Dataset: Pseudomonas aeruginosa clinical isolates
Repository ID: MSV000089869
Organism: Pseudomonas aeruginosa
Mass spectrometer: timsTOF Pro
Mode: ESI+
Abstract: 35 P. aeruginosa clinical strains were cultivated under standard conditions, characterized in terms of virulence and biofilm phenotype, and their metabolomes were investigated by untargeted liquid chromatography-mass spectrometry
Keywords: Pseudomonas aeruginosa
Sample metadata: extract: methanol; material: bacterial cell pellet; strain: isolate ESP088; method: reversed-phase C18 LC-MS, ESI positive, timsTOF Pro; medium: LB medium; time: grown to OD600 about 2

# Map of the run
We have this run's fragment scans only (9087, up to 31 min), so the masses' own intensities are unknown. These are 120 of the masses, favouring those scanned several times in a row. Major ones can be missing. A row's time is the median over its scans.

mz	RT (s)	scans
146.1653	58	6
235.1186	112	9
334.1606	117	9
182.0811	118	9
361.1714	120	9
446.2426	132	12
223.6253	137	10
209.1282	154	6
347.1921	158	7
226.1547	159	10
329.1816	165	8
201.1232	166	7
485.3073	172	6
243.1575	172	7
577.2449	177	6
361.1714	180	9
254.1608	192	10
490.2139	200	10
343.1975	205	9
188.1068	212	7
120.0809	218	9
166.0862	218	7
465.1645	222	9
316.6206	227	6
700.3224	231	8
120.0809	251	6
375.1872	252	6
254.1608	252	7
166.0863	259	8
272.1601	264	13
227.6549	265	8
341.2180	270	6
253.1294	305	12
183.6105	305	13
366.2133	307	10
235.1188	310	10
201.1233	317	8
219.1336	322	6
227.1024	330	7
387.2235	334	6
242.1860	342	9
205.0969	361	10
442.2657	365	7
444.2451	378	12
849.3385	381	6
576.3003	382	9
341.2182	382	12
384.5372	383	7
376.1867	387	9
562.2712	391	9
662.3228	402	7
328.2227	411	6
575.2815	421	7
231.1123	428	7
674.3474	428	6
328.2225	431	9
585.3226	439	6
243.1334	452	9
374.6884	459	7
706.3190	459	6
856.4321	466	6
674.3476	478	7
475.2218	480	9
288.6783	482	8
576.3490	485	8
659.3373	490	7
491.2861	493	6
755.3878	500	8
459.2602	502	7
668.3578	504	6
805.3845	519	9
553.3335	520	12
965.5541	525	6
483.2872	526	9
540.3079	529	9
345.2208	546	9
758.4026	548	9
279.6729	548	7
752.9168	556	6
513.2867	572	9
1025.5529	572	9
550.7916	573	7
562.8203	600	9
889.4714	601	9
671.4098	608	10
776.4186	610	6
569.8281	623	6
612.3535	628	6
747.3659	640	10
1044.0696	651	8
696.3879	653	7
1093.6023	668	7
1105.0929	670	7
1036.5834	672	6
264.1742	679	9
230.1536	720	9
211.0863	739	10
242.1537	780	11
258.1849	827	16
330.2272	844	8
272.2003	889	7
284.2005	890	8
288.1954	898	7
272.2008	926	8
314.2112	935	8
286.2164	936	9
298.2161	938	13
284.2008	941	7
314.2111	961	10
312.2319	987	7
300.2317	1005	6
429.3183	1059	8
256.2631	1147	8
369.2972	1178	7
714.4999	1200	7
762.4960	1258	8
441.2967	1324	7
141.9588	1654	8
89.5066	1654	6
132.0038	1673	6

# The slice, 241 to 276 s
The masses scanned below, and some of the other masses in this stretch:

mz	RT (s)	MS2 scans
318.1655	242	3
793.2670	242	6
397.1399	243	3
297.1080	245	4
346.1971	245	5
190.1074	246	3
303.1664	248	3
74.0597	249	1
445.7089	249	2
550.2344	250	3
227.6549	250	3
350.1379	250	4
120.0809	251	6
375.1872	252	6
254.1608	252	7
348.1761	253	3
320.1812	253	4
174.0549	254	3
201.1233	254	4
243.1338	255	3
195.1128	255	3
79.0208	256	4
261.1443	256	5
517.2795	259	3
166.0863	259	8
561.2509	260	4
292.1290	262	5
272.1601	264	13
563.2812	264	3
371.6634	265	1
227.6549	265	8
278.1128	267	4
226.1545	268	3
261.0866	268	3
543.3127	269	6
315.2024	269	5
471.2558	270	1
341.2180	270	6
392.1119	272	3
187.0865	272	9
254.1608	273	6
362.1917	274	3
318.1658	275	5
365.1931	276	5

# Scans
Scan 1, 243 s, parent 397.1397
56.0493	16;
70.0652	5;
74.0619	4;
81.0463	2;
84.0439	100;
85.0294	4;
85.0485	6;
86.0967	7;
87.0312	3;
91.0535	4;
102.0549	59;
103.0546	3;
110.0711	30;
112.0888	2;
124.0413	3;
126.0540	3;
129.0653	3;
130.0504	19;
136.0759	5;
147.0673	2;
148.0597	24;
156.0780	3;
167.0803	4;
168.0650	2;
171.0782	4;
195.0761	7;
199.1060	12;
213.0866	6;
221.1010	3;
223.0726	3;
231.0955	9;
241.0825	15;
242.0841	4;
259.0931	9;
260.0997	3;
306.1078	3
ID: Low-mass fragments fit 130.0504 C5H8NO3+, 110.0711 C5H8N3+, 102.0549 C4H8NO2+, 86.0967 C5H12N+, 84.0439 C4H6NO+, 56.0493 C3H6N+. Often a marker: 110.0711 (histidine immonium), 84.0439 (glutamate or glutamine fragment); isomers are possible. Formula: undetermined. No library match.

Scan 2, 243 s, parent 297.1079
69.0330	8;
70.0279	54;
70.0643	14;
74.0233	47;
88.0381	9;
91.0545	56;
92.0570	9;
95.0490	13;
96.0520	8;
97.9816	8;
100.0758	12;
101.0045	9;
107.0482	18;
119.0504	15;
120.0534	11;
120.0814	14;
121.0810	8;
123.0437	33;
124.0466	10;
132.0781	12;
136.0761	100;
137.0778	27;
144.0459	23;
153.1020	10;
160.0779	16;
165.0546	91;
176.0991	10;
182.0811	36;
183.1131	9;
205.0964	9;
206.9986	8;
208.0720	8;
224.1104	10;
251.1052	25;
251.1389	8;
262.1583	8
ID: [M+H]+ of C13H16N2O6; a weak lead is NC(CC(=O)NC(Cc1ccc(O)cc1)C(=O)O)C(=O)O or something close to it. Confidence 0.52.
Candidates for C13H16N2O6 [M+H]+, with the chance of each: NC(CC(=O)NC(Cc1ccc(O)cc1)C(=O)O)C(=O)O: 41% | Aspartyltyrosine, NC(CC(=O)O)C(=O)NC(Cc1ccc(O)cc1)C(=O)O: 6% | not listed: 53%
Peak formulas, by exact mass: m/z 69.0330 C4H5O+ | m/z 70.0279 C3H4NO+ | m/z 70.0643 C4H8N+ | m/z 74.0233 C2H4NO2+ | m/z 91.0545 C7H7+ | m/z 95.0490 C6H7O+ | m/z 100.0758 C5H10NO+ | m/z 107.0482 C7H7O+ | m/z 120.0814 C8H10N+ | m/z 123.0437 C7H7O2+ | m/z 136.0761 C8H10NO+ | m/z 153.1020 C8H13N2O+ | m/z 165.0546 C9H9O3+ | m/z 182.0811 C9H12NO3+ | m/z 183.1131 C9H15N2O2+ | m/z 205.0964 C11H13N2O2+ (C2H4O4 lost)

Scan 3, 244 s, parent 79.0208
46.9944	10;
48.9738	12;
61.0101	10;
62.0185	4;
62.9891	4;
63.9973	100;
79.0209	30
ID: Likely Dimethyl sulfoxide, C[S+](C)[O-] (C2H6OS, [M+H]+). Confidence 0.78.
Candidates for C2H6OS [M+H]+, with the chance of each: Dimethyl sulfoxide, C[S+](C)[O-]: 78% | not listed: 22%
Peak formulas, by exact mass: m/z 46.9944 CH3S+ (CH4O lost) | m/z 48.9738 HOS+ (C2H6 lost) | m/z 61.0101 C2H5S+ (H2O lost) | m/z 79.0209 C2H7OS+ precursor

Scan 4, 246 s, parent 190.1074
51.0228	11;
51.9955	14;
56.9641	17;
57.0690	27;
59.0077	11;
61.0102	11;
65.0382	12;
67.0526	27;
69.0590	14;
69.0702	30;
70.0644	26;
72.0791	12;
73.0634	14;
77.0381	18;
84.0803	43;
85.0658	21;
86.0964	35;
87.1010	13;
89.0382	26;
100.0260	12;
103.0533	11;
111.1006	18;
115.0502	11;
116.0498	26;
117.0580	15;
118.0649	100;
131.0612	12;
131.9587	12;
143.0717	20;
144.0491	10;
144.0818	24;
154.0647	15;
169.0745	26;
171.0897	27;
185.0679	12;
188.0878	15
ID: The ion is C8H16NO4+. Confidence 0.90.
Peak formulas, by exact mass: m/z 51.0228 C4H3+ | m/z 57.0690 C4H9+ | m/z 65.0382 C5H5+ | m/z 69.0702 C5H9+ | m/z 70.0644 C4H8N+ | m/z 77.0381 C6H5+ | m/z 84.0803 C5H10N+ | m/z 85.0658 C5H9O+ | m/z 86.0964 C5H12N+ | m/z 89.0382 C7H5+ | m/z 117.0580 C8H7N+• | m/z 118.0649 C8H8N+

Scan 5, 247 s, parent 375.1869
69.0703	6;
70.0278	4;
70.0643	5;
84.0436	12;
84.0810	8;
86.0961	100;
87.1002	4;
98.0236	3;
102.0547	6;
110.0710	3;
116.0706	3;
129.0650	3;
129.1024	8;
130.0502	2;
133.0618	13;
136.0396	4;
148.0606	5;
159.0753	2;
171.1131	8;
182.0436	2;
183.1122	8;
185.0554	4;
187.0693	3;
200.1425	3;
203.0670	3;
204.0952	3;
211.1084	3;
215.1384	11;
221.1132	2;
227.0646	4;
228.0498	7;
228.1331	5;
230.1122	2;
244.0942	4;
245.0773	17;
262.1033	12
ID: Likely formula C15H26N4O7 ([M+H]+, ion C15H27N4O7+). Confidence 0.96. Class: Polypeptides.
Candidates for C15H26N4O7 [M+H]+, with the chance of each: Leu-Asn-Glu, CC(C)CC(N)C(=O)NC(CC(N)=O)C(=O)NC(CCC(=O)O)C(=O)O: 27% | Ile-Asn-Glu, CCC(C)C(N)C(=O)NC(CC(N)=O)C(=O)NC(CCC(=O)O)C(=O)O: 6% | not listed: 67%
Peak formulas, by exact mass: m/z 69.0703 C5H9+ | m/z 70.0643 C4H8N+ | m/z 84.0436 C4H6NO+ | m/z 84.0810 C5H10N+ | m/z 86.0961 C5H12N+ | m/z 102.0547 C4H8NO2+ | m/z 129.1024 C6H13N2O+ | m/z 133.0618 C4H9N2O3+ | m/z 148.0606 C5H10NO4+ | m/z 171.1131 C8H15N2O2+ | m/z 183.1122 C9H15N2O2+ | m/z 215.1384 C10H19N2O3+ | m/z 228.0498 C9H10NO6+ | m/z 245.0773 C9H13N2O6+ | m/z 262.1033 C9H16N3O6+

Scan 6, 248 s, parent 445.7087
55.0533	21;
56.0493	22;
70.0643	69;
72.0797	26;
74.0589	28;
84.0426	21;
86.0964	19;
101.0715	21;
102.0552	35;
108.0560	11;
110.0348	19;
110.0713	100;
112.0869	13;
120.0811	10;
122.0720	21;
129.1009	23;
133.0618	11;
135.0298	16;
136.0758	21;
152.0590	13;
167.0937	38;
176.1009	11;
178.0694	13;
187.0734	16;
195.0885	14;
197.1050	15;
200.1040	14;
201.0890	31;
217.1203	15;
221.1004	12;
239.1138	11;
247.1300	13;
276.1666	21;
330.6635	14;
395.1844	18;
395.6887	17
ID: Low-mass fragments fit 136.0758 C8H10NO+, 120.0811 C8H10N+, 112.0869 C5H10N3+, 110.0713 C5H8N3+, 110.0348 C4H4N3O+, 102.0552 C4H8NO2+, 101.0715 C4H9N2O+, 86.0964 C5H12N+, 56.0493 C3H6N+. Often a marker: 136.0758 (tyrosine immonium), 110.0713 (histidine immonium), 86.0964 (leucine or isoleucine immonium); isomers are possible. Formula: undetermined. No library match.

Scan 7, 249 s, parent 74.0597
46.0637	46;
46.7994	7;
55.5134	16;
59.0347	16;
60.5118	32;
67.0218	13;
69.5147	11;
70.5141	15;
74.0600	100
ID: Ion formula probably C3H8NO+. May be an in-source fragment.

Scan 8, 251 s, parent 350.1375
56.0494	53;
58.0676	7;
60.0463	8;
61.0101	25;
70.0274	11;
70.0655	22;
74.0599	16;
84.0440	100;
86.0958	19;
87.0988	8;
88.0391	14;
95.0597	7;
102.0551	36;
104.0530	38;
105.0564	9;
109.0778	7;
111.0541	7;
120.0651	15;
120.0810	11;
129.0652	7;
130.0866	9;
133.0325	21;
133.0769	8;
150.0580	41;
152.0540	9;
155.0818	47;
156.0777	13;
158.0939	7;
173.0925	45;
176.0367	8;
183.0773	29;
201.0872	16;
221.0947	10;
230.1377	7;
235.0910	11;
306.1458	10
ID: Likely formula C13H23N3O6S ([M+H]+, ion C13H24N3O6S+). Confidence 0.88. Class: Carboxylic acids and derivatives.
Candidates for C13H23N3O6S [M+H]+, with the chance of each: Glu-Ala-Met, CSCCC(NC(=O)C(C)NC(=O)C(N)CCC(=O)O)C(=O)O: 14% | Ala-Glu-Met, CSCCC(NC(=O)C(CCC(=O)O)NC(=O)C(C)N)C(=O)O: 6% | not listed: 80%
Peak formulas, by exact mass: m/z 56.0494 C3H6N+ | m/z 61.0101 C2H5S+ | m/z 70.0655 C4H8N+ | m/z 74.0599 C3H8NO+ | m/z 84.0440 C4H6NO+ | m/z 86.0958 C5H12N+ | m/z 88.0391 C3H6NO2+ | m/z 95.0597 C5H7N2+ | m/z 102.0551 C4H8NO2+ | m/z 104.0530 C4H10NS+ | m/z 120.0651 C4H10NO3+ | m/z 120.0810 C8H10N+ | m/z 129.0652 C5H9N2O2+ | m/z 130.0866 C6H12NO2+ | m/z 133.0325 C5H9O2S+ | m/z 133.0769 C8H9N2+ | m/z 150.0580 C5H12NO2S+ | m/z 155.0818 C7H11N2O2+ | m/z 156.0777 C6H10N3O2+ | m/z 173.0925 C7H13N2O3+ | m/z 183.0773 C8H11N2O3+ | m/z 201.0872 C8H13N2O4+ | m/z 221.0947 C8H17N2O3S+ | m/z 235.0910 C12H15N2OS+

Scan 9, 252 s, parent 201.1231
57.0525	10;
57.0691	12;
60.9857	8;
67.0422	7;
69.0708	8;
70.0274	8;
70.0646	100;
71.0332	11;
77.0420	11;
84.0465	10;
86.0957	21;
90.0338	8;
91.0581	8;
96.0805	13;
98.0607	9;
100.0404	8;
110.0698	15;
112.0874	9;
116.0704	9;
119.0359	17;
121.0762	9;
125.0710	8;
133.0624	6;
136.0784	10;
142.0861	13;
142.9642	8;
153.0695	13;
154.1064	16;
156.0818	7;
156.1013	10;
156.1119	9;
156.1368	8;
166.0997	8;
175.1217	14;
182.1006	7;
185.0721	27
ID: Ion formula probably C9H17N2O3+. Confidence 0.82. Class: Carboxylic acids and derivatives. May be an in-source fragment.
Peak formulas, by exact mass: m/z 57.0691 C4H9+ | m/z 69.0708 C5H9+ | m/z 70.0646 C4H8N+ | m/z 86.0957 C5H12N+ | m/z 90.0338 C6H4N+ | m/z 96.0805 C6H10N+ | m/z 98.0607 C5H8NO+ | m/z 116.0704 C5H10NO2+ (C4H7NO lost) | m/z 119.0359 C7H5NO+• | m/z 121.0762 C7H9N2+ | m/z 125.0710 C6H9N2O+ (C3H8O2 lost) | m/z 142.0861 C7H12NO2+ (C2H5NO lost) | m/z 156.1013 C8H14NO2+ (CH3NO lost)

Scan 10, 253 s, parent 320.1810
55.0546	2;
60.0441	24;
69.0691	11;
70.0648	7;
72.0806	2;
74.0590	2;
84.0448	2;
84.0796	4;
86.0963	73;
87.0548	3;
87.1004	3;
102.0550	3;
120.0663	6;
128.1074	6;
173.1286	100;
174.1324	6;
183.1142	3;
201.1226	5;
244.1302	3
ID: Likely formula C13H25N3O6 ([M+H]+, ion C13H26N3O6+). Confidence 0.97. Class: Polypeptides.
Peak formulas, by exact mass: m/z 60.0441 C2H6NO+ | m/z 69.0691 C5H9+ | m/z 70.0648 C4H8N+ | m/z 86.0963 C5H12N+ | m/z 120.0663 C4H10NO3+ | m/z 128.1074 C7H14NO+ | m/z 173.1286 C8H17N2O2+ | m/z 201.1226 C9H17N2O3+

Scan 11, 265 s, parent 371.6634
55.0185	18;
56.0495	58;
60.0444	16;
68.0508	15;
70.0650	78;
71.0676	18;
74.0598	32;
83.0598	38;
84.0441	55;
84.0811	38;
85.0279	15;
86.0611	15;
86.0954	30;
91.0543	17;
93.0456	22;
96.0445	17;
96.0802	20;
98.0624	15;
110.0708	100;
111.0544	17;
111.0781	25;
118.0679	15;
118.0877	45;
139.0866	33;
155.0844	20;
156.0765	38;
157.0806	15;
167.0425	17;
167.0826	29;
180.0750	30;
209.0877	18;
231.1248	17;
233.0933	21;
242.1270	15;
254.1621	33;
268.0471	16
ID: Low-mass fragments fit 156.0765 C6H10N3O2+, 139.0866 C7H11N2O+, 110.0708 C5H8N3+, 96.0802 C6H10N+, 96.0445 C5H6NO+, 91.0543 C7H7+, 85.0279 C4H5O2+, 84.0811 C5H10N+, 84.0441 C4H6NO+, 83.0598 C4H7N2+, 74.0598 C3H8NO+, 70.0650 C4H8N+, 60.0444 C2H6NO+, 56.0495 C3H6N+, 55.0185 C3H3O+. Often a marker: 110.0708 (histidine immonium), 91.0543 (benzyl or tropylium), 84.0811 (lysine or pipecolate immonium); isomers are possible. Formula: undetermined. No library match.

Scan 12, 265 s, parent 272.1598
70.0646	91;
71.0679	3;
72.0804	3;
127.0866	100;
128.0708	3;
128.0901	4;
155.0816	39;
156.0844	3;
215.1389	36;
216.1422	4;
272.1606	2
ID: The ion is C12H22N3O4+. Confidence 1.00. Class: Polypeptides.
Peak formulas, by exact mass: m/z 70.0646 C4H8N+ | m/z 127.0866 C6H11N2O+ | m/z 155.0816 C7H11N2O2+ | m/z 215.1389 C10H19N2O3+ (C2H3NO lost) | m/z 272.1606 C12H22N3O4+ precursor

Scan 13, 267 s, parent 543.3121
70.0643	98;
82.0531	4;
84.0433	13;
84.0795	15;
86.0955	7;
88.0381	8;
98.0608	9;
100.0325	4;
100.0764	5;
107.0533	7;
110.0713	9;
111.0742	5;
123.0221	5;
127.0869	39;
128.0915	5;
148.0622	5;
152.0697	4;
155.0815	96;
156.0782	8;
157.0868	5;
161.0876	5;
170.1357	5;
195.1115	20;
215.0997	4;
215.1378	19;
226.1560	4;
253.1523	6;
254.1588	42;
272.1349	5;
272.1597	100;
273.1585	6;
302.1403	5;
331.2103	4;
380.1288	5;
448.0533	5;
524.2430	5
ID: The ion is C24H43N6O8+. Confidence 0.99. Class: Polypeptides.
Peak formulas, by exact mass: m/z 70.0643 C4H8N+ | m/z 86.0955 C5H12N+ | m/z 98.0608 C5H8NO+ | m/z 100.0764 C5H10NO+ | m/z 110.0713 C5H8N3+ | m/z 127.0869 C6H11N2O+ | m/z 148.0622 C6H6N5+ | m/z 155.0815 C7H11N2O2+ | m/z 195.1115 C8H13N5O+• | m/z 215.0997 C4H15N4O6+ | m/z 226.1560 C11H20N3O2+ | m/z 272.1597 C12H22N3O4+

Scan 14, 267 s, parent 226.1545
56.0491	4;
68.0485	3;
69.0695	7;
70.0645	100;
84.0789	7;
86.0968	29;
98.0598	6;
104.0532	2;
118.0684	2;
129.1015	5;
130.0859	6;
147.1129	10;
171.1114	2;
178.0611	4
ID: The ion is C11H20N3O2+. Confidence 0.98. Class: Carboxylic acids and derivatives.
Peak formulas, by exact mass: m/z 56.0491 C3H6N+ | m/z 69.0695 C5H9+ | m/z 70.0645 C4H8N+ | m/z 86.0968 C5H12N+ | m/z 98.0598 C5H8NO+ | m/z 129.1015 C6H13N2O+ (C5H7NO lost) | m/z 130.0859 C6H12NO2+ (C5H8N2 lost) | m/z 147.1129 C6H15N2O2+ (C5H5N lost)

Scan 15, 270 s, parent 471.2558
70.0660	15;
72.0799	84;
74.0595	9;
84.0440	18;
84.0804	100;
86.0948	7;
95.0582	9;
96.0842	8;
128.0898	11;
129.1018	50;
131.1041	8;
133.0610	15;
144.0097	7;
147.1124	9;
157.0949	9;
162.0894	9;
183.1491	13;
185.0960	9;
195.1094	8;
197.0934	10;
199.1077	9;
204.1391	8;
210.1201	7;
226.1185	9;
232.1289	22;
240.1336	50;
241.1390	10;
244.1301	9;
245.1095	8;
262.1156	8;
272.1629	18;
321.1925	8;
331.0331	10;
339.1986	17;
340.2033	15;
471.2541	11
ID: Ion formula probably C20H35N6O7+. Confidence 0.82.
Peak formulas, by exact mass: m/z 70.0660 C4H8N+ | m/z 72.0799 C4H10N+ | m/z 74.0595 C3H8NO+ | m/z 84.0440 C4H6NO+ | m/z 84.0804 C5H10N+ | m/z 129.1018 C6H13N2O+ | m/z 133.0610 C4H9N2O3+ | m/z 147.1124 C6H15N2O2+ | m/z 183.1491 C10H19N2O+ | m/z 185.0960 C13H13O+ | m/z 195.1094 C5H15N4O4+ | m/z 199.1077 C9H15N2O3+ | m/z 204.1391 C13H18NO+ | m/z 210.1201 C5H16N5O4+ | m/z 226.1185 C10H16N3O3+ | m/z 232.1289 C9H18N3O4+ | m/z 240.1336 C11H18N3O3+ | m/z 244.1301 C10H18N3O4+ | m/z 245.1095 C5H17N4O7+ | m/z 262.1156 C8H16N5O5+ | m/z 339.1986 C11H27N6O6+ | m/z 471.2541 C20H35N6O7+ precursor

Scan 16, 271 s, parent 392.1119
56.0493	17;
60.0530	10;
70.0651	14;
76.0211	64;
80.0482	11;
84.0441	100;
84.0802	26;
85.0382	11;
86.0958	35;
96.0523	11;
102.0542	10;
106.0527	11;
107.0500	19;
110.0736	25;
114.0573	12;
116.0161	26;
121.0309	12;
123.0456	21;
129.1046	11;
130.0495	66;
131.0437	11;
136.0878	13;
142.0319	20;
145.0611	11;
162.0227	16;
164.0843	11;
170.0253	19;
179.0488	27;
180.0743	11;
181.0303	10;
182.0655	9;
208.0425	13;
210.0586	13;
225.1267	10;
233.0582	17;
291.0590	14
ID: Ion formula probably C14H22N3O8S+. Confidence 0.60.
Peak formulas, by exact mass: m/z 56.0493 C3H6N+ | m/z 70.0651 C4H8N+ | m/z 76.0211 C2H6NS+ | m/z 84.0441 C4H6NO+ | m/z 84.0802 C5H10N+ | m/z 86.0958 C5H12N+ | m/z 102.0542 C4H8NO2+ | m/z 106.0527 C6H6N2+• | m/z 107.0500 C7H7O+ | m/z 116.0161 C4H6NOS+ | m/z 130.0495 C5H8NO3+ | m/z 136.0878 C7H10N3+ | m/z 142.0319 C6H8NOS+ | m/z 145.0611 C5H9N2O3+ | m/z 162.0227 C5H8NO3S+ | m/z 164.0843 C10H12O2+• | m/z 181.0303 C7H7N3OS+• | m/z 182.0655 C5H12NO6+ | m/z 208.0425 C10H10NO2S+ | m/z 210.0586 C10H12NO2S+ | m/z 233.0582 C8H13N2O4S+

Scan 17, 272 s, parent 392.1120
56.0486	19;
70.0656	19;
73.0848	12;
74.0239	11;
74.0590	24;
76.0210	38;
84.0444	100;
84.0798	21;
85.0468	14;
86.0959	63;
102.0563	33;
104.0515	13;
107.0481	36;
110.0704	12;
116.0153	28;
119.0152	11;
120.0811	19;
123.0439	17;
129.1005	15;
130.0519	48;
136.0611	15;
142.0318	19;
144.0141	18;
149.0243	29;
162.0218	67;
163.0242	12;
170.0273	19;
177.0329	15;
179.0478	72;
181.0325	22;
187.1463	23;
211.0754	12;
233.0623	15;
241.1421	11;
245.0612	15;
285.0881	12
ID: Ion formula probably C14H22N3O8S+. Confidence 0.60.
Candidates for C14H21N3O8S [M+H]+, with the chance of each: CC(=O)CC(=O)NC(CCC(=O)NC(CS)C(=O)NCC(=O)O)C(=O)O: 14% | CC(=O)NC(CCC(=O)NC(CSC(C)=O)C(=O)NCC(=O)O)C(=O)O: 6% | not listed: 80%
Peak formulas, by exact mass: m/z 56.0486 C3H6N+ | m/z 70.0656 C4H8N+ | m/z 74.0239 C2H4NO2+ | m/z 76.0210 C2H6NS+ | m/z 84.0444 C4H6NO+ | m/z 86.0959 C5H12N+ | m/z 107.0481 C5H5N3+• | m/z 110.0704 C5H8N3+ | m/z 120.0811 C8H10N+ | m/z 123.0439 C7H7O2+ | m/z 130.0519 C8H6N2+• | m/z 136.0611 C4H10NO4+ | m/z 142.0318 C6H8NOS+ | m/z 149.0243 C8H5O3+ | m/z 162.0218 C5H8NO3S+ | m/z 170.0273 C7H8NO2S+ | m/z 181.0325 C9H9O2S+ | m/z 241.1421 C11H19N3O3+• | m/z 245.0612 C12H11N3OS+•

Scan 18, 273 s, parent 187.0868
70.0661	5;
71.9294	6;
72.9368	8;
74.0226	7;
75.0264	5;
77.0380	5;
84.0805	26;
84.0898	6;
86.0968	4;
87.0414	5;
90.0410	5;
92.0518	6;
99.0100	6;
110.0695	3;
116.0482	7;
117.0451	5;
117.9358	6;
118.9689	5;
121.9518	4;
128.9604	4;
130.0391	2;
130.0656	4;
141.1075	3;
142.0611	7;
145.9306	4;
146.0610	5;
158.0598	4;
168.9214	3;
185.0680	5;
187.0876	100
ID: Ion formula probably C11H11N2O+. This scan alone may not settle the call.

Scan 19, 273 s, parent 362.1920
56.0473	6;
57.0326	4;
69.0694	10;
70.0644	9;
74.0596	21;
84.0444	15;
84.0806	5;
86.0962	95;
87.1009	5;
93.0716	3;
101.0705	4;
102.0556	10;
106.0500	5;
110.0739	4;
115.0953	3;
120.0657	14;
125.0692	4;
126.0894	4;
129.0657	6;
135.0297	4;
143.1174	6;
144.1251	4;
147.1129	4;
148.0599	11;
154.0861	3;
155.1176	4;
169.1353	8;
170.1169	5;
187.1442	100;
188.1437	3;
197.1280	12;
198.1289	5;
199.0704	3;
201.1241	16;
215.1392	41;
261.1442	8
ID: [M+H]+ of C15H27N3O7; a weak lead is Thr-Ile-Glu, CCC(C)C(NC(=O)C(N)C(C)O)C(=O)NC(CCC(=O)O)C(=O)O or something close to it. Confidence 0.52.
Candidates for C15H27N3O7 [M+H]+, with the chance of each: Thr-Ile-Glu, CCC(C)C(NC(=O)C(N)C(C)O)C(=O)NC(CCC(=O)O)C(=O)O: 41% | not listed: 59%
Peak formulas, by exact mass: m/z 57.0326 C3H5O+ | m/z 69.0694 C5H9+ | m/z 70.0644 C4H8N+ | m/z 74.0596 C3H8NO+ | m/z 84.0444 C4H6NO+ | m/z 84.0806 C5H10N+ | m/z 86.0962 C5H12N+ | m/z 101.0705 C4H9N2O+ | m/z 102.0556 C4H8NO2+ | m/z 106.0500 C3H8NO3+ | m/z 120.0657 C4H10NO3+ | m/z 129.0657 C5H9N2O2+ | m/z 135.0297 C4H7O5+ | m/z 143.1174 C7H15N2O+ | m/z 148.0599 C5H10NO4+ | m/z 170.1169 C9H16NO2+ | m/z 187.1442 C9H19N2O2+ | m/z 197.1280 C10H17N2O2+ | m/z 201.1241 C9H17N2O3+ | m/z 215.1392 C10H19N2O3+ | m/z 261.1442 C11H21N2O5+

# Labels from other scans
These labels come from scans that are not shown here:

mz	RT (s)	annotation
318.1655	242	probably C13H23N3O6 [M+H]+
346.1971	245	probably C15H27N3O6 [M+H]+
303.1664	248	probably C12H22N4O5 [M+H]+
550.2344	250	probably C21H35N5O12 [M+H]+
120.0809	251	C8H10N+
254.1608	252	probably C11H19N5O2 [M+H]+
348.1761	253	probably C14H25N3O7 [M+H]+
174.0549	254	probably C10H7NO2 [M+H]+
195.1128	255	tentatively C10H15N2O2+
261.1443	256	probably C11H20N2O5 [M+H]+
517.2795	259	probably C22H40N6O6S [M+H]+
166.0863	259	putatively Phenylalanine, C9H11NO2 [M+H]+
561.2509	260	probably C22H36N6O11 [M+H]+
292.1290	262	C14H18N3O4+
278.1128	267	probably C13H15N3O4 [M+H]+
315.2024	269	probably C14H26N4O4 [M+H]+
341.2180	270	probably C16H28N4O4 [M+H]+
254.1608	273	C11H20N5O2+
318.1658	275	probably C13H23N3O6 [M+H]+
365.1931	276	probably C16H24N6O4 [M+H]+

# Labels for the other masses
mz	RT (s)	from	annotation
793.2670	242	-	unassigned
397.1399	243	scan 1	unassigned
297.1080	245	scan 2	tentatively NC(CC(=O)NC(Cc1ccc(O)cc1)C(=O)O)C(=O)O or an isomer, C13H16N2O6 [M+H]+
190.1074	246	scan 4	C8H16NO4+
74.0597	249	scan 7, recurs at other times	tentatively C3H8NO+ (perhaps background, or a peak's tail)
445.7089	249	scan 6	unassigned
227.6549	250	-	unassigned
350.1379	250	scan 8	probably C13H23N3O6S [M+H]+
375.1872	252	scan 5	probably C15H26N4O7 [M+H]+
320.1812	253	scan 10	probably C13H25N3O6 [M+H]+
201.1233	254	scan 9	tentatively C9H17N2O3+
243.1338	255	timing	probably [M+H-H2O]+ of the molecule that gives 261.1443 (C11H20N2O5)
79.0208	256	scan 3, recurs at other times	likely Dimethyl sulfoxide, C2H6OS [M+H]+, usually a lab contaminant (perhaps background, or a peak's tail)
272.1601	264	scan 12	C12H22N3O4+
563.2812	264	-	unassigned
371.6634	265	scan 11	unassigned
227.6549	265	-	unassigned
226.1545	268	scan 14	C11H20N3O2+
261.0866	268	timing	probably [M+H-NH3]+ of the molecule that gives 278.1128 (C13H15N3O4)
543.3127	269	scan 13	C24H43N6O8+
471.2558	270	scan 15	tentatively C20H35N6O7+
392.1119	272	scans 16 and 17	tentatively C14H22N3O8S+
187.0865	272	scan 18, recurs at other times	tentatively C11H11N2O+ (perhaps background, or a peak's tail)
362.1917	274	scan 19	tentatively Thr-Ile-Glu or an isomer, C15H27N3O7 [M+H]+

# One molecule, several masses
- At 256 s, 2 masses probably come from one molecule, C11H20N2O5: 261.1443 [M+H]+ and 243.1338 [M+H-H2O]+.
- At 267 s, 2 masses probably come from one molecule, C13H15N3O4: 278.1128 [M+H]+ and 261.0866 [M+H-NH3]+.